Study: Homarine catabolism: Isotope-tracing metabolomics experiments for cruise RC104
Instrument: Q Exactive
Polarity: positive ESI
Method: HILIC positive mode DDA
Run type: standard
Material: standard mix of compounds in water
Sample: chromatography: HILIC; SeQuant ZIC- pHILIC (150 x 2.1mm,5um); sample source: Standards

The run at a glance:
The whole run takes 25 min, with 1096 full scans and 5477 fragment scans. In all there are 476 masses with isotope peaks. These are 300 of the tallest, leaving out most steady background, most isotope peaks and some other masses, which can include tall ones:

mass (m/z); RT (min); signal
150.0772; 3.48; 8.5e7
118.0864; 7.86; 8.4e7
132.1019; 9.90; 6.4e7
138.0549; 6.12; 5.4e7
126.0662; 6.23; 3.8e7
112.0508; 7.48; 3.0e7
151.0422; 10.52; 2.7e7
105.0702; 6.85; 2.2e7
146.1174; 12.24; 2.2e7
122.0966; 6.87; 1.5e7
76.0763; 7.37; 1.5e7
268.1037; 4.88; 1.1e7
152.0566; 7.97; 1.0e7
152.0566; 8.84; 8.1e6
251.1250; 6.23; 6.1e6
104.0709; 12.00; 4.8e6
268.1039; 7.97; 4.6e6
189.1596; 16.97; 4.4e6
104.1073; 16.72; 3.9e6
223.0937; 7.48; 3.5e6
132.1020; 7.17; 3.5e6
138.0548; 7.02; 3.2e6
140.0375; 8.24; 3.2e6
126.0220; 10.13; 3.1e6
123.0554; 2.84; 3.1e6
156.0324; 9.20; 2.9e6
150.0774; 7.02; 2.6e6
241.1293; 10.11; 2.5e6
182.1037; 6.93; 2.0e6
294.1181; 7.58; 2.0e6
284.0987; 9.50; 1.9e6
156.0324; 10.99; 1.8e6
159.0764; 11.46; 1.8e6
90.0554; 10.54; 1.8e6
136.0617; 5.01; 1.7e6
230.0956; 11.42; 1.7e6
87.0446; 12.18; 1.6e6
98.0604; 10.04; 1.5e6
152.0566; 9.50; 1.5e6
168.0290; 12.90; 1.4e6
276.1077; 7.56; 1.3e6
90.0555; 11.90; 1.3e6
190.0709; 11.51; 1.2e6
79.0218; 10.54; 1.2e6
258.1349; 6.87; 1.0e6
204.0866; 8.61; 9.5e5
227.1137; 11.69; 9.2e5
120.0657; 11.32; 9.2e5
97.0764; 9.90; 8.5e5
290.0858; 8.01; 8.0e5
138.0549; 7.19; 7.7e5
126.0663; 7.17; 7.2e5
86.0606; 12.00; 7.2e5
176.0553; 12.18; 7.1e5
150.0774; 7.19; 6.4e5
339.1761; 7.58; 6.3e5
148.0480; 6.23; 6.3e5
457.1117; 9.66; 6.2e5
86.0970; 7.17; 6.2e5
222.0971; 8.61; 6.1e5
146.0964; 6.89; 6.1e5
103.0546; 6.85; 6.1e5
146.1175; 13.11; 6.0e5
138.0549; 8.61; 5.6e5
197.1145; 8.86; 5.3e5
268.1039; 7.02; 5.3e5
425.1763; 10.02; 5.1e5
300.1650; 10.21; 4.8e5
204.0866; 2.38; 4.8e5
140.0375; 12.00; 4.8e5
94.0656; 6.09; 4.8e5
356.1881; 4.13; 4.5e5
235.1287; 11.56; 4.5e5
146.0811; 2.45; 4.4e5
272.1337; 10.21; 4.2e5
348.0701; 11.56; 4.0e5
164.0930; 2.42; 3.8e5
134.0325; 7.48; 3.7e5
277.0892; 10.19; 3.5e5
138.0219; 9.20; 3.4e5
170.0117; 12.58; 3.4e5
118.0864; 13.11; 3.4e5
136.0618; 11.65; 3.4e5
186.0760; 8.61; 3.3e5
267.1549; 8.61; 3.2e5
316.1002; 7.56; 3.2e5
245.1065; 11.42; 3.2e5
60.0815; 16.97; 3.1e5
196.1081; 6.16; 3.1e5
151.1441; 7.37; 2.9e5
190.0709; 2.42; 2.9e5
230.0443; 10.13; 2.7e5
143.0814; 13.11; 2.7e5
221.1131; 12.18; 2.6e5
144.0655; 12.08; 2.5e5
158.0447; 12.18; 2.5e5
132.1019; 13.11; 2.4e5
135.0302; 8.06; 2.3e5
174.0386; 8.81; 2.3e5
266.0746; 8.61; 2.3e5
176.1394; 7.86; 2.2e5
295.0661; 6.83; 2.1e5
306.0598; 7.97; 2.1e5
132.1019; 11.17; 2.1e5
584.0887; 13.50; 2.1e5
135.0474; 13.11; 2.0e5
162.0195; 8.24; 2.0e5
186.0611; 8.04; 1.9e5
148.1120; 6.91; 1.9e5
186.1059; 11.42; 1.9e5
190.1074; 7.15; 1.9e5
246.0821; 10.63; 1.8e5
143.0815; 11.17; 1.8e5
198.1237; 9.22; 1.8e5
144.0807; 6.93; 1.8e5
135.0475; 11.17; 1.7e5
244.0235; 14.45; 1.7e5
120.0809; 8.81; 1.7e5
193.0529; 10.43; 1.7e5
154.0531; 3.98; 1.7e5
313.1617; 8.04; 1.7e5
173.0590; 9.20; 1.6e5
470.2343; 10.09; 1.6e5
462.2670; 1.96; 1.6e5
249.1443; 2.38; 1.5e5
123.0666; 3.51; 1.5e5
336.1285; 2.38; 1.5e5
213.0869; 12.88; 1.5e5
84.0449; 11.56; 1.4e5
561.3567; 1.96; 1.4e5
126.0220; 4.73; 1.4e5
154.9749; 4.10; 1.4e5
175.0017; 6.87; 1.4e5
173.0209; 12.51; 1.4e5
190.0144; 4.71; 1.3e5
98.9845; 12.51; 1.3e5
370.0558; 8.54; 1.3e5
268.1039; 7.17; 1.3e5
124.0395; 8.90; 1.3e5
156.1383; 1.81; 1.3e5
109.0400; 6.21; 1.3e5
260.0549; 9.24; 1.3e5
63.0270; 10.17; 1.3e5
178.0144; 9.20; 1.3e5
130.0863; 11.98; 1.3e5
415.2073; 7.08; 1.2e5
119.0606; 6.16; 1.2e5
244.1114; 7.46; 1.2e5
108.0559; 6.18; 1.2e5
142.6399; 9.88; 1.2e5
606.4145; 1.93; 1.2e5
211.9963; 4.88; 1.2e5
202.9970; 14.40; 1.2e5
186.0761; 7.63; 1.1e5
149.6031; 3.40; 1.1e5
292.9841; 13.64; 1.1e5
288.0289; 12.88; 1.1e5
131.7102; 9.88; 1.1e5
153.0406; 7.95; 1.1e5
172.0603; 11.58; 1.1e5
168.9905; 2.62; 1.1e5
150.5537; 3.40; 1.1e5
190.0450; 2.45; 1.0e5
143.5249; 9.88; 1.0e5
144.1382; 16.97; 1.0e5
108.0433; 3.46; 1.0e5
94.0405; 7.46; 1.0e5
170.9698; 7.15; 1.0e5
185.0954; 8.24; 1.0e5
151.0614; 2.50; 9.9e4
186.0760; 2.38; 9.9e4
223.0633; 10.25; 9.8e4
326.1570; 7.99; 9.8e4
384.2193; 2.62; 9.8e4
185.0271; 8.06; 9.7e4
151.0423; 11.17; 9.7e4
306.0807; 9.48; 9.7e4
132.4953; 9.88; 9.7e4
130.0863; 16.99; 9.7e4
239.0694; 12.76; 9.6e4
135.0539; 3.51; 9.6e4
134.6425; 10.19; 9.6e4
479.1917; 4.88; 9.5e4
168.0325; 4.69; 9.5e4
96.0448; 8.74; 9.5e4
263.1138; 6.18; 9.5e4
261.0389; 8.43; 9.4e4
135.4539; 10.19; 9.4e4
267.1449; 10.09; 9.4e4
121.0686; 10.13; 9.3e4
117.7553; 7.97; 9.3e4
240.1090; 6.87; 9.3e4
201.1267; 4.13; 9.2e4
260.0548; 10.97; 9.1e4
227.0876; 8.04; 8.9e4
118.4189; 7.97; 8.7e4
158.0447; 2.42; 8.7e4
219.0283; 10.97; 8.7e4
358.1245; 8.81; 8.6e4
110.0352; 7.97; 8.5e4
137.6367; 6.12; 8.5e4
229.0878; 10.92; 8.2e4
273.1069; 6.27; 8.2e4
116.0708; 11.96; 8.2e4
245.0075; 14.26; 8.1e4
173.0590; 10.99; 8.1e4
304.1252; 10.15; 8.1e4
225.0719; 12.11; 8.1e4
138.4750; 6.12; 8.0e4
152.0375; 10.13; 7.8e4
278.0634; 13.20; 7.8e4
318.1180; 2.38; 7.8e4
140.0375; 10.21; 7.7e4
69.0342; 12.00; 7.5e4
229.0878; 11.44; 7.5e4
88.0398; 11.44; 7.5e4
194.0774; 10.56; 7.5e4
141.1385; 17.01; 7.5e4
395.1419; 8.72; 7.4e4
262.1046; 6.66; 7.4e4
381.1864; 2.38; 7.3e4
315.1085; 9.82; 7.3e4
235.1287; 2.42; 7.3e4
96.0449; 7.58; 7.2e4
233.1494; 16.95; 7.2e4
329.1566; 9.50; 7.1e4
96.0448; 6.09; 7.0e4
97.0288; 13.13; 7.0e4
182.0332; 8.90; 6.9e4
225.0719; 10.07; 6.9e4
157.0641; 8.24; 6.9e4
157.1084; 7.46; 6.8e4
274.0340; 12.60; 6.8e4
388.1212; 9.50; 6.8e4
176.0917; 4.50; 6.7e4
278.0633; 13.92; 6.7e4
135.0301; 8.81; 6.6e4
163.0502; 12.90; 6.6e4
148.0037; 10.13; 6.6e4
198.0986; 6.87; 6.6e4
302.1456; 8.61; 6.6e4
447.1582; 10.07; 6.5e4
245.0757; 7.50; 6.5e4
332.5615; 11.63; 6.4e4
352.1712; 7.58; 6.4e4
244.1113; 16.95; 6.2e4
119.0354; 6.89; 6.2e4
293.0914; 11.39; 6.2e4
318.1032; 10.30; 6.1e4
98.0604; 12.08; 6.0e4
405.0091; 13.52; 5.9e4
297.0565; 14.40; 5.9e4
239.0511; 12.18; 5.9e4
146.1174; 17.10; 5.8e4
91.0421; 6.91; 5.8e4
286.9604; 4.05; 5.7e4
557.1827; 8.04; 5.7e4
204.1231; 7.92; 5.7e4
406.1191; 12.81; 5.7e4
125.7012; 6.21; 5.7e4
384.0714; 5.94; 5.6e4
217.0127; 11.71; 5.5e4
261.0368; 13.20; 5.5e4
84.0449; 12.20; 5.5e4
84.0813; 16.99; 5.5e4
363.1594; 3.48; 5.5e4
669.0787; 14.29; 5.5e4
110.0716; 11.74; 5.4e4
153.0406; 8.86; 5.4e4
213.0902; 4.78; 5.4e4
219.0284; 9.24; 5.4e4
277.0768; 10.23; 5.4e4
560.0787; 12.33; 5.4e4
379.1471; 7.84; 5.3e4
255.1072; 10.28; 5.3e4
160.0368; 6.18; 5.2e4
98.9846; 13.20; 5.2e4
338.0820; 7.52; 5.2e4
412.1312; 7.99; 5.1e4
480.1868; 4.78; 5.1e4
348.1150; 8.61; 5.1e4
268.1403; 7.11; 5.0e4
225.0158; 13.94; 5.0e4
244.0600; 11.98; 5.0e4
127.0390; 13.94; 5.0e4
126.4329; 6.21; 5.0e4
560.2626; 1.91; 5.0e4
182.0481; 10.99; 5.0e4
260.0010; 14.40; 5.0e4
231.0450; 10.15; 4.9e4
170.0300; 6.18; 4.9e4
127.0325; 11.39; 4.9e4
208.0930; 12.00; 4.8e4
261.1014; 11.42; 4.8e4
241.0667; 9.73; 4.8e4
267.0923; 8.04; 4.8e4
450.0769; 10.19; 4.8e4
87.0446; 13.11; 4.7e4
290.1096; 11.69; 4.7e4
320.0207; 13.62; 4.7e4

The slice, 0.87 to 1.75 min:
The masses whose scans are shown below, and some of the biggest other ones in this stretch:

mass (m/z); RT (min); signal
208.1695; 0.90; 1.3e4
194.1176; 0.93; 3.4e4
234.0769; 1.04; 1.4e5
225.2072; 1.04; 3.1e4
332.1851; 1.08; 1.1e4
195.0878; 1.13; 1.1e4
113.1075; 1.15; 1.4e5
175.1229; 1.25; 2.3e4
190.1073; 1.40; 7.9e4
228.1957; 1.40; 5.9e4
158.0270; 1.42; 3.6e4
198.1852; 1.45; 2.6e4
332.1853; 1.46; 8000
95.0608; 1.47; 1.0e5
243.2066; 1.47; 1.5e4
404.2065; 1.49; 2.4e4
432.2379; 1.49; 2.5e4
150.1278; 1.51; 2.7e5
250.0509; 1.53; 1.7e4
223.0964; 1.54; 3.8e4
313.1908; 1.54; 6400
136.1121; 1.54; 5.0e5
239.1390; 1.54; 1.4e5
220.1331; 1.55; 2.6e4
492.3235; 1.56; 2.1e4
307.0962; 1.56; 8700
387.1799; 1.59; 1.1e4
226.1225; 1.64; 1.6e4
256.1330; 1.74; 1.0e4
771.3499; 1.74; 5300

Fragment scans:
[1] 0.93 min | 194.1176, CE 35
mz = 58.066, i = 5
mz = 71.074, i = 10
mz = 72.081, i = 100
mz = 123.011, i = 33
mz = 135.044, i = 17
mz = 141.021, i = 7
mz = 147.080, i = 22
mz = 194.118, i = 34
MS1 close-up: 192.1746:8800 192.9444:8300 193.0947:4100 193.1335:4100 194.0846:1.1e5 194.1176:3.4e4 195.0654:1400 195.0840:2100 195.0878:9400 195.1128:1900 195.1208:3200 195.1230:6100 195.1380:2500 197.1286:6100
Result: The ion is C11H16NO2+. Confidence 1.00.
Peak formulas, by exact mass: m/z 58.066 C3H8N+; m/z 72.081 C4H10N+; m/z 135.044 C8H7O2+ (C3H9N lost); m/z 147.080 C10H11O+ (CH5NO lost); m/z 194.118 C11H16NO2+ precursor

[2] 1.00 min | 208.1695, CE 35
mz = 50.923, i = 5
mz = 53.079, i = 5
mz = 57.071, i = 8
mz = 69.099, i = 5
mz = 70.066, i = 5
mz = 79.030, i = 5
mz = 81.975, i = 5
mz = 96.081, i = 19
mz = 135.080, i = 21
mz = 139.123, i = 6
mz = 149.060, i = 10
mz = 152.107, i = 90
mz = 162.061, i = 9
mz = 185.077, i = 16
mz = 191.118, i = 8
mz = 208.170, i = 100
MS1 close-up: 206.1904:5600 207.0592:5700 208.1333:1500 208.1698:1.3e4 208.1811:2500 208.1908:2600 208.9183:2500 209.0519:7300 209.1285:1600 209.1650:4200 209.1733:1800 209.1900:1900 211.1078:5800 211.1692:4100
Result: The ion is C13H22NO+. This scan alone may not settle the call. Confidence 0.96.
Peak formulas, by exact mass: m/z 57.071 C4H9+; m/z 70.066 C4H8N+; m/z 96.081 C6H10N+; m/z 135.080 C9H11O+ (C4H11N lost); m/z 152.107 C9H14NO+ (C4H8 lost); m/z 208.170 C13H22NO+ precursor

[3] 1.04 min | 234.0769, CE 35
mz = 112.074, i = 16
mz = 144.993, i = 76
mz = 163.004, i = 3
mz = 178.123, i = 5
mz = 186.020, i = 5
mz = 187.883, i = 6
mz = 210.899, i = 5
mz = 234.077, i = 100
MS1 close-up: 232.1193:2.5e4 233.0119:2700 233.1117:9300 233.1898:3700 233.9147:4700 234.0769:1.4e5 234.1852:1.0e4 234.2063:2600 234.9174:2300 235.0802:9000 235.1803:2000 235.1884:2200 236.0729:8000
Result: [M+Na]+ of C7H17NO4S; best candidate, uncertain: C[N+](C)(CCO)CCCS(=O)(=O)[O-]. Confidence 0.54.
Structure candidates for C7H17NO4S [M+Na]+, most likely first: C[N+](C)(CCO)CCCS(=O)(=O)[O-] 54%; something else 46%
Peak formulas, by exact mass: m/z 112.074 C4H11NNaO+; m/z 144.993 C3H6NaO3S+ (C4H11NO lost); m/z 163.004 C3H8NaO4S+ (C4H9N lost); m/z 234.077 C7H17NNaO4S+ precursor

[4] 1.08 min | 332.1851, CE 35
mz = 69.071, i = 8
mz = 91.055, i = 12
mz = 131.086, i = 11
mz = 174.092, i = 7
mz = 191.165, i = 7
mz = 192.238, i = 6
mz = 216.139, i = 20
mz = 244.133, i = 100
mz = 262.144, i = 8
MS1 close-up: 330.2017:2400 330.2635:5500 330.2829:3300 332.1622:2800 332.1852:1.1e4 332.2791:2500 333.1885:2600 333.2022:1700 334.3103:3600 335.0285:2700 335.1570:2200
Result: Tentative composition C19H26NO4+. Confidence 0.78.
Peak formulas, by exact mass: m/z 69.071 C5H9+; m/z 91.055 C7H7+; m/z 131.086 C10H11+; m/z 174.092 C11H12NO+; m/z 216.139 C14H18NO+; m/z 244.133 C15H18NO2+ (C4H8O2 lost); m/z 262.144 C15H20NO3+ (C4H6O lost)

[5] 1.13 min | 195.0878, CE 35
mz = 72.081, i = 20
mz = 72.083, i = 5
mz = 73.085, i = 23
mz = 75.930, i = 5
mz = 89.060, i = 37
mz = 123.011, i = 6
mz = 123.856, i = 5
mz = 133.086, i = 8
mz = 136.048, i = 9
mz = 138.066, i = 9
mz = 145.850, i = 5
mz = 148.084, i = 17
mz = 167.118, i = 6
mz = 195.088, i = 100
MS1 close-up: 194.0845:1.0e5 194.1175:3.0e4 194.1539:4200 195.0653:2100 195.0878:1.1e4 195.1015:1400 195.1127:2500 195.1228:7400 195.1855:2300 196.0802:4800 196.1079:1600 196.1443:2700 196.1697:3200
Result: Tentative composition C7H16NO3S+. The selected precursor is its M+1 isotope peak. The spectrum may be mixed.

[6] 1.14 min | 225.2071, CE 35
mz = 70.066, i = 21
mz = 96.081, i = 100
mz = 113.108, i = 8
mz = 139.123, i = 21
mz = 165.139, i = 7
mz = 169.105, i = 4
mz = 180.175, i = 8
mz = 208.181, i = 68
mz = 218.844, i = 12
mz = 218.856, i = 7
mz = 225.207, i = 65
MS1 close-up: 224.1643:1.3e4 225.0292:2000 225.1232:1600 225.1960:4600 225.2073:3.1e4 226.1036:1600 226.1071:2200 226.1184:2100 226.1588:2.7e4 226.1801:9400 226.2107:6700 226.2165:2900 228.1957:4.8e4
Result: Likely formula C12H24N4 ([M+H]+, ion C12H25N4+). Confidence 0.91.
Structure candidates for C12H24N4 [M+H]+, most likely first: CC1CC2NC(C)NC3NC(C)CC(N1)C23 14%; 5,12-dimethyl-1,4,8,11-tetrazacyclotetradeca-4,11-diene, CC1=NCCNCCC(C)=NCCNCC1 10%; CC1CC2NC(C)CC3NC(C)CC(N1)N32 4%; something else 72%
Peak formulas, by exact mass: m/z 70.066 C4H8N+; m/z 96.081 C6H10N+; m/z 113.108 C6H13N2+; m/z 139.123 C8H15N2+ (C4H10N2 lost); m/z 165.139 C10H17N2+ (C2H8N2 lost); m/z 208.181 C12H22N3+ (NH3 lost); m/z 225.207 C12H25N4+ precursor

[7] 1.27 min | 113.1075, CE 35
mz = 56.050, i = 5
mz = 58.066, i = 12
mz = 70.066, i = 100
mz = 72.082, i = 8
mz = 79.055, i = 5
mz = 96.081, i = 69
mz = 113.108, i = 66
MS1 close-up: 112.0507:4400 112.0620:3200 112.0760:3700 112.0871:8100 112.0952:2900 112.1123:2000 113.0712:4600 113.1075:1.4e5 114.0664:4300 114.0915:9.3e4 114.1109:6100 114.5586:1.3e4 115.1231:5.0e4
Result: Likely formula C6H12N2 ([M+H]+, ion C6H13N2+). Confidence 0.96.
Peak formulas, by exact mass: m/z 56.050 C3H6N+ (C3H7N lost); m/z 58.066 C3H8N+ (C3H5N lost); m/z 70.066 C4H8N+ (C2H5N lost); m/z 72.082 C4H10N+ (C2H3N lost); m/z 96.081 C6H10N+ (NH3 lost); m/z 113.108 C6H13N2+ precursor

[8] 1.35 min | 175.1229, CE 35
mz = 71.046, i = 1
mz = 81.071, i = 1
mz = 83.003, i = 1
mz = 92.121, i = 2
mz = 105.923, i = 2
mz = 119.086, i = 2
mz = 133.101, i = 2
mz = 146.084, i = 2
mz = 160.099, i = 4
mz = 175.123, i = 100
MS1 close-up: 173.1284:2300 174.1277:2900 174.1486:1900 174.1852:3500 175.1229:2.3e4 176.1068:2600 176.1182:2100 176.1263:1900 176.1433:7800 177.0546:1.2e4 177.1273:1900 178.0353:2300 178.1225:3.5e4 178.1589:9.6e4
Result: The ion is C11H15N2+. Confidence 0.99.
Peak formulas, by exact mass: m/z 81.071 C6H9+ (C5H6N2 lost); m/z 119.086 C9H11+ (C2H4N2 lost); m/z 133.101 C10H13+ (CH2N2 lost); m/z 146.084 C9H10N2+•; m/z 160.099 C10H12N2+•; m/z 175.123 C11H15N2+ precursor

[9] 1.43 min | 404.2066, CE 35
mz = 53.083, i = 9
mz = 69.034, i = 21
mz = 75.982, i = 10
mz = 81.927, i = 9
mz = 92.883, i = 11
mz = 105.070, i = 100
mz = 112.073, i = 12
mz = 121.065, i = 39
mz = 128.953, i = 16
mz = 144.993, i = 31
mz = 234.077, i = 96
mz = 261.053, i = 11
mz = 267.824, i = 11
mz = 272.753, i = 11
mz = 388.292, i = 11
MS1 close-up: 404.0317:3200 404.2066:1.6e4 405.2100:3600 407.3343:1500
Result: By mass alone: 121.065 C8H9O+, 105.070 C8H9+, 69.034 C4H5O+.

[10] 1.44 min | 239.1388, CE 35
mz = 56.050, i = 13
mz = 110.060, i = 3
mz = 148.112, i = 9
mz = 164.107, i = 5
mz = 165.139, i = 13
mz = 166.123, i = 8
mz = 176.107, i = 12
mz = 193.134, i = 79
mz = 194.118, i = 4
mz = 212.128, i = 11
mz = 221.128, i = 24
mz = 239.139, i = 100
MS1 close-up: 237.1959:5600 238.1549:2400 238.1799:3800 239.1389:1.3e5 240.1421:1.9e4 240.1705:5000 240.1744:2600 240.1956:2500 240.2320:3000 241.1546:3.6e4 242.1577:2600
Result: The ion is C12H19N2O3+. Confidence 0.98.
Peak formulas, by exact mass: m/z 56.050 C3H6N+; m/z 110.060 C6H8NO+; m/z 148.112 C10H14N+ (C2H5NO3 lost); m/z 164.107 C10H14NO+ (C2H5NO2 lost); m/z 165.139 C10H17N2+ (C2H2O3 lost); m/z 166.123 C10H16NO+ (C2H3NO2 lost); m/z 176.107 C11H14NO+ (CH5NO2 lost); m/z 193.134 C11H17N2O+ (CH2O2 lost); m/z 194.118 C11H16NO2+ (CH3NO lost); m/z 212.128 C11H18NO3+ (HCN lost); m/z 221.128 C12H17N2O2+ (H2O lost); m/z 239.139 C12H19N2O3+ precursor

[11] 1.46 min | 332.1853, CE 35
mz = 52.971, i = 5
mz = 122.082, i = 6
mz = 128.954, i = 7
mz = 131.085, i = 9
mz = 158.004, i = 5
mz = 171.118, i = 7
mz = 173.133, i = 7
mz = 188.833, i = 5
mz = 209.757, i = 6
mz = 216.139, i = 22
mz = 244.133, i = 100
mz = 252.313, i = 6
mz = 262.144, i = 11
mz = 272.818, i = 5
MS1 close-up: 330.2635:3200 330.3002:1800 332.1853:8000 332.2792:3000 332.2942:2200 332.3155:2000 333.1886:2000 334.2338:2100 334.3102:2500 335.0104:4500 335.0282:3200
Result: Tentative composition C19H26NO4+. Confidence 0.78.
Peak formulas, by exact mass: m/z 122.082 C4H12NO3+; m/z 131.085 C10H11+; m/z 171.118 C13H15+; m/z 173.133 C13H17+; m/z 216.139 C14H18NO+; m/z 244.133 C15H18NO2+ (C4H8O2 lost); m/z 262.144 C15H20NO3+ (C4H6O lost)

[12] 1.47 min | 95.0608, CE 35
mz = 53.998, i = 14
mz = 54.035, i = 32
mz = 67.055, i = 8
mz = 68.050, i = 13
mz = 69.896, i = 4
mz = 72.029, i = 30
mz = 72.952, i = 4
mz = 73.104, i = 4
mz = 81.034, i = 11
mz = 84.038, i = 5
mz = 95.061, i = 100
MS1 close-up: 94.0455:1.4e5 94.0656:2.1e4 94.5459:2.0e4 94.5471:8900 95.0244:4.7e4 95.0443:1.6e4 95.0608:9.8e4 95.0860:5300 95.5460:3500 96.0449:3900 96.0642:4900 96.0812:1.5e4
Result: Neutral losses: HCN to 68.050.

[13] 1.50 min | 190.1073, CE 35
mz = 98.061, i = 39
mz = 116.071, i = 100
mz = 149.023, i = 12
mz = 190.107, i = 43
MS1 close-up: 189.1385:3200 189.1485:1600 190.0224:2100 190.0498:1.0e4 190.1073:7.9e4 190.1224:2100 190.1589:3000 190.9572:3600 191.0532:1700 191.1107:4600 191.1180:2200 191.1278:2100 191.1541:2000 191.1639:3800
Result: The ion is C8H16NO4+. Confidence 1.00.
Peak formulas, by exact mass: m/z 98.061 C5H8NO+ (C3H8O3 lost); m/z 116.071 C5H10NO2+ (C3H6O2 lost); m/z 190.107 C8H16NO4+ precursor

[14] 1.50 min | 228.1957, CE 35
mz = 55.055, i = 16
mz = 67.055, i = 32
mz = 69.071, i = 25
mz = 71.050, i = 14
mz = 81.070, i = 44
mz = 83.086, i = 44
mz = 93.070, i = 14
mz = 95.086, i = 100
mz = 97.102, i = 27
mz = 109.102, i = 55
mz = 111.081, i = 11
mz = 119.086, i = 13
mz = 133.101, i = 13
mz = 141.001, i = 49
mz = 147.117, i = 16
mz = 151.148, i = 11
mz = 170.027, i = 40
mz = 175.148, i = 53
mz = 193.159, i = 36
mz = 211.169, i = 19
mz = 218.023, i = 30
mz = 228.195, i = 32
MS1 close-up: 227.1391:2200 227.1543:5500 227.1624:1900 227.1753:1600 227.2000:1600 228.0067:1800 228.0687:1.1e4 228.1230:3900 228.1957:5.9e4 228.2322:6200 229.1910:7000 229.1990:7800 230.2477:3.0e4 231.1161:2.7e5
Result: The ion is C13H26NO2+. Confidence 1.00.
Peak formulas, by exact mass: m/z 55.055 C4H7+; m/z 67.055 C5H7+; m/z 69.071 C5H9+; m/z 71.050 C4H7O+; m/z 81.070 C6H9+; m/z 83.086 C6H11+; m/z 93.070 C7H9+; m/z 95.086 C7H11+; m/z 97.102 C7H13+; m/z 109.102 C8H13+; m/z 111.081 C7H11O+; m/z 119.086 C9H11+; m/z 133.101 C10H13+; m/z 147.117 C11H15+; m/z 151.148 C11H19+ (C2H7NO2 lost); m/z 175.148 C13H19+ (2 H2O + NH3 lost); m/z 193.159 C13H21O+ (H2O + NH3 lost); m/z 211.169 C13H23O2+ (NH3 lost); m/z 228.195 C13H26NO2+ precursor

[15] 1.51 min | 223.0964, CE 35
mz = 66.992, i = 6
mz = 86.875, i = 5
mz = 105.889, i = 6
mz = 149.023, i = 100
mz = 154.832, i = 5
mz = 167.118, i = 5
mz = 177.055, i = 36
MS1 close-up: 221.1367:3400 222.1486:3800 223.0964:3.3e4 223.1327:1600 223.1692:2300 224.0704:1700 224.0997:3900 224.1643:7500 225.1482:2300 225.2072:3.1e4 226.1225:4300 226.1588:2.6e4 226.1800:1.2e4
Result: [M+H]+ of C12H14O4; best candidate, uncertain: Diethyl phthalate, CCOC(=O)c1ccccc1C(=O)OCC. Confidence 0.56.
Structure candidates for C12H14O4 [M+H]+, most likely first: Diethyl phthalate, CCOC(=O)c1ccccc1C(=O)OCC 56%; something else 44%
Peak formulas, by exact mass: m/z 149.023 C8H5O3+ (C4H10O lost); m/z 177.055 C10H9O3+ (C2H6O lost)

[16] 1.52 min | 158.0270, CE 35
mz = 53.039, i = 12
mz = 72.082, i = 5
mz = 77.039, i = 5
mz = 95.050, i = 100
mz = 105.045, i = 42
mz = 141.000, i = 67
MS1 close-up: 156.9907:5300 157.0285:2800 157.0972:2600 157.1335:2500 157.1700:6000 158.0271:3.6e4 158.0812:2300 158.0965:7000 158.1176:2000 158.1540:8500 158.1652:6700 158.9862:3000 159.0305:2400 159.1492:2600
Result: C6H7NO2S, seen as [M+H]+. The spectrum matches Benzenesulfonamide, N=S(=O)(O)c1ccccc1 (MSI level 2). No standard was run, so an isomer is possible.
Peak formulas, by exact mass: m/z 53.039 C4H5+; m/z 77.039 C6H5+ phenyl; m/z 95.050 C6H7O+ (HNOS lost); m/z 141.000 C6H5O2S+ (NH3 lost)

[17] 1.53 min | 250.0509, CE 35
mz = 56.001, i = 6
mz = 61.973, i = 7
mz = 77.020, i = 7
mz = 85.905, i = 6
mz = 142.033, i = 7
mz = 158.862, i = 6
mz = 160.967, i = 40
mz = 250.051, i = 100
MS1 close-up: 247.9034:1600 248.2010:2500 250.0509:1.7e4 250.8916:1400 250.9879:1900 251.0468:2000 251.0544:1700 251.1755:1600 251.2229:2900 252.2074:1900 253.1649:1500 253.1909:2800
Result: Reads as inorganic or metal-containing ion. Confidence 0.65.

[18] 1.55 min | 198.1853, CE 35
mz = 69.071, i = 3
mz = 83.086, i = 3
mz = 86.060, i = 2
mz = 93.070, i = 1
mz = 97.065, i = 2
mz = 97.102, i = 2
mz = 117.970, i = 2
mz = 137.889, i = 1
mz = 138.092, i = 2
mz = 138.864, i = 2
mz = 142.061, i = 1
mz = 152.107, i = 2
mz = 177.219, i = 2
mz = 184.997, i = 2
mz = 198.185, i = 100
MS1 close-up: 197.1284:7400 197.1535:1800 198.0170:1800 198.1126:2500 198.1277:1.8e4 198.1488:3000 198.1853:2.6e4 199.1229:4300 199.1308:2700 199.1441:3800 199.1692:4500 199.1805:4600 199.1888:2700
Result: [M+H]+ of C12H23NO; a weak lead is Azacyclotridecan-2-one, O=C1CCCCCCCCCCCN1 or something close to it. The spectrum may be mixed.

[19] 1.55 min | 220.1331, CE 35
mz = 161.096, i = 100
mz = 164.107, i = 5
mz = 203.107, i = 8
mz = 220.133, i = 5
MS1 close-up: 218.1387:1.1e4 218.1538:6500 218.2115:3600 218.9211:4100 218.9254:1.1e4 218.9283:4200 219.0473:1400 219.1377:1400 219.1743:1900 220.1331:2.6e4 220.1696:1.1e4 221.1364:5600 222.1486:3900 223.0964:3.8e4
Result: The ion is C13H18NO2+. Confidence 0.98.
Peak formulas, by exact mass: m/z 161.096 C11H13O+ (C2H5NO lost); m/z 164.107 C10H14NO+ (C3H4O lost); m/z 203.107 C13H15O2+ (NH3 lost); m/z 220.133 C13H18NO2+ precursor

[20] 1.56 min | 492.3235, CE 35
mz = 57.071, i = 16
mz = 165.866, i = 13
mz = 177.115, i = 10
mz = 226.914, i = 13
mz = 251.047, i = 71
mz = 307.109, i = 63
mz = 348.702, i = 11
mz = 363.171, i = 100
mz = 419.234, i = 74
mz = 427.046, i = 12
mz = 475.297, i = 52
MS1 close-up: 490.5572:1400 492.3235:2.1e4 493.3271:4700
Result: The ion is C28H47NO4P+.

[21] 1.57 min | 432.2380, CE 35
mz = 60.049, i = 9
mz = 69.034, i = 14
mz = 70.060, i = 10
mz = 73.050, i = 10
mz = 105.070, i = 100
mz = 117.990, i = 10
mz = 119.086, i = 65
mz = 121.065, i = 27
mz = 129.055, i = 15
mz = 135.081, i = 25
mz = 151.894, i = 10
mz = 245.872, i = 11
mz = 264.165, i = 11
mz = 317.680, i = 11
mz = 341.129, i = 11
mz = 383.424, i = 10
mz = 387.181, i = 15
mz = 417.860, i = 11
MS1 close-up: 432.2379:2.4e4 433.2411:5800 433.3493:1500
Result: Tentative composition C24H34NO6+. Confidence 0.55.
Peak formulas, by exact mass: m/z 69.034 C4H5O+; m/z 105.070 C8H9+; m/z 119.086 C9H11+; m/z 121.065 C8H9O+; m/z 129.055 C6H9O3+; m/z 135.081 C9H11O+; m/z 387.181 C22H27O6+ (C2H7N lost)

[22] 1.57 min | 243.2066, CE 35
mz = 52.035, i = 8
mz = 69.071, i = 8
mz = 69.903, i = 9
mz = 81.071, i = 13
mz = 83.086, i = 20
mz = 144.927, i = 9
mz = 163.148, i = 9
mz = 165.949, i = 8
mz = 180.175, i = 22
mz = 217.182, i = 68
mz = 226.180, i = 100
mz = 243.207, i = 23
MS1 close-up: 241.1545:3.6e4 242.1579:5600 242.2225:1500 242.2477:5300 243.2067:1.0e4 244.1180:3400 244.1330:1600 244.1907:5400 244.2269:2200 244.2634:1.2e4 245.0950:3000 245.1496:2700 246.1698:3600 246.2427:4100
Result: The ion is C13H27N2O2+. Confidence 0.99.
Peak formulas, by exact mass: m/z 69.071 C5H9+; m/z 81.071 C6H9+; m/z 83.086 C6H11+; m/z 163.148 C12H19+; m/z 180.175 C12H22N+ (CH5NO2 lost); m/z 226.180 C13H24NO2+ (NH3 lost); m/z 243.207 C13H27N2O2+ precursor

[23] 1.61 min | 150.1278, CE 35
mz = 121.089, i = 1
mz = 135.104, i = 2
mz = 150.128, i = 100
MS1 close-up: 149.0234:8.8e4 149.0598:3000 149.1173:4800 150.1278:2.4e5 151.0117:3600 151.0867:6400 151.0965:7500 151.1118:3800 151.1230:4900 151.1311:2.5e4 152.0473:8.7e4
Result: The ion is C10H16N+. Confidence 1.00.
Peak formulas, by exact mass: m/z 121.089 C8H11N+•; m/z 135.104 C9H13N+•; m/z 150.128 C10H16N+ precursor

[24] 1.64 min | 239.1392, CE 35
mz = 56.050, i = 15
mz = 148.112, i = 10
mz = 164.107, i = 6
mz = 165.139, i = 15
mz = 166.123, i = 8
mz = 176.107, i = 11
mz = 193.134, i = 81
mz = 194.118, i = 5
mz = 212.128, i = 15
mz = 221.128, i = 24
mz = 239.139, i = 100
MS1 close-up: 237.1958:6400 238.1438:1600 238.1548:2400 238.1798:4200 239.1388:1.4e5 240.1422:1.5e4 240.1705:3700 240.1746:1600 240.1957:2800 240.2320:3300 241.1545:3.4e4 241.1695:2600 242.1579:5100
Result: The ion is C12H19N2O3+. Confidence 0.98.
Peak formulas, by exact mass: m/z 56.050 C3H6N+; m/z 148.112 C10H14N+ (C2H5NO3 lost); m/z 164.107 C10H14NO+ (C2H5NO2 lost); m/z 165.139 C10H17N2+ (C2H2O3 lost); m/z 166.123 C10H16NO+ (C2H3NO2 lost); m/z 176.107 C11H14NO+ (CH5NO2 lost); m/z 193.134 C11H17N2O+ (CH2O2 lost); m/z 194.118 C11H16NO2+ (CH3NO lost); m/z 212.128 C11H18NO3+ (HCN lost); m/z 221.128 C12H17N2O2+ (H2O lost); m/z 239.139 C12H19N2O3+ precursor

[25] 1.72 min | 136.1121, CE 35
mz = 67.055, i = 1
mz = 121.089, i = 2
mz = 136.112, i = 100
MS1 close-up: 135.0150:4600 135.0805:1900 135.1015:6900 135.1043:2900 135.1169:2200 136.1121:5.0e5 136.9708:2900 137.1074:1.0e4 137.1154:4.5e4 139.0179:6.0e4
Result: The ion is C9H14N+. Confidence 1.00.
Peak formulas, by exact mass: m/z 67.055 C5H7+ (C4H7N lost); m/z 121.089 C8H11N+•; m/z 136.112 C9H14N+ precursor

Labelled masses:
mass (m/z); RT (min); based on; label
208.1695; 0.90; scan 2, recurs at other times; probably C13H22NO+ (perhaps background, or a peak's tail)
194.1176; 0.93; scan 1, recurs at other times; C11H16NO2+ (perhaps background, or a peak's tail)
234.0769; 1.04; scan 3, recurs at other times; tentatively C[N+](C)(CCO)CCCS(=O)(=O)[O-], C7H17NO4S [M+Na]+, usually a lab contaminant (perhaps background, or a peak's tail)
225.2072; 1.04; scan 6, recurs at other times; probably C12H24N4 [M+H]+ (perhaps background, or a peak's tail)
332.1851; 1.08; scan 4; tentatively C19H26NO4+
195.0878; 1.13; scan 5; perhaps an isotope peak of C7H16NO3S+
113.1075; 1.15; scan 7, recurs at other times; probably C6H12N2 [M+H]+ (perhaps background, or a peak's tail)
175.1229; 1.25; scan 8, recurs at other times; C11H15N2+ (perhaps background, or a peak's tail)
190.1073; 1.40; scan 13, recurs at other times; C8H16NO4+ (perhaps background, or a peak's tail)
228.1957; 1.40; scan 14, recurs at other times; C13H26NO2+ (perhaps background, or a peak's tail)
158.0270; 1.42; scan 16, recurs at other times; putatively Benzenesulfonamide, C6H7NO2S [M+H]+ (perhaps background, or a peak's tail)
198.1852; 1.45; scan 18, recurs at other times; tentatively Azacyclotridecan-2-one or an isomer, C12H23NO [M+H]+ (the spectrum may be mixed), usually a lab contaminant (perhaps background, or a peak's tail)
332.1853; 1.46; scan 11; tentatively C19H26NO4+
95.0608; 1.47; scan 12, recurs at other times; no label (perhaps background, or a peak's tail)
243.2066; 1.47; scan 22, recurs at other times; C13H27N2O2+ (perhaps background, or a peak's tail)
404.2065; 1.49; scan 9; no label
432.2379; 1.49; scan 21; tentatively C24H34NO6+
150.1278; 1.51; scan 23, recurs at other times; C10H16N+ (perhaps background, or a peak's tail)
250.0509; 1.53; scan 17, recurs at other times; probably an inorganic or metal-containing ion (perhaps background, or a peak's tail)
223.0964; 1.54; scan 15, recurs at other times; tentatively Diethyl phthalate, C12H14O4 [M+H]+, usually a lab contaminant (perhaps background, or a peak's tail)
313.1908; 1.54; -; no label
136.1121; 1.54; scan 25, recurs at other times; C9H14N+ (perhaps background, or a peak's tail)
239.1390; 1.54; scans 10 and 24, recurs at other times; C12H19N2O3+ (perhaps background, or a peak's tail)
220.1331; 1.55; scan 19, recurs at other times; C13H18NO2+ (perhaps background, or a peak's tail)
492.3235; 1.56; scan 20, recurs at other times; probably C28H47NO4P+ (perhaps background, or a peak's tail)
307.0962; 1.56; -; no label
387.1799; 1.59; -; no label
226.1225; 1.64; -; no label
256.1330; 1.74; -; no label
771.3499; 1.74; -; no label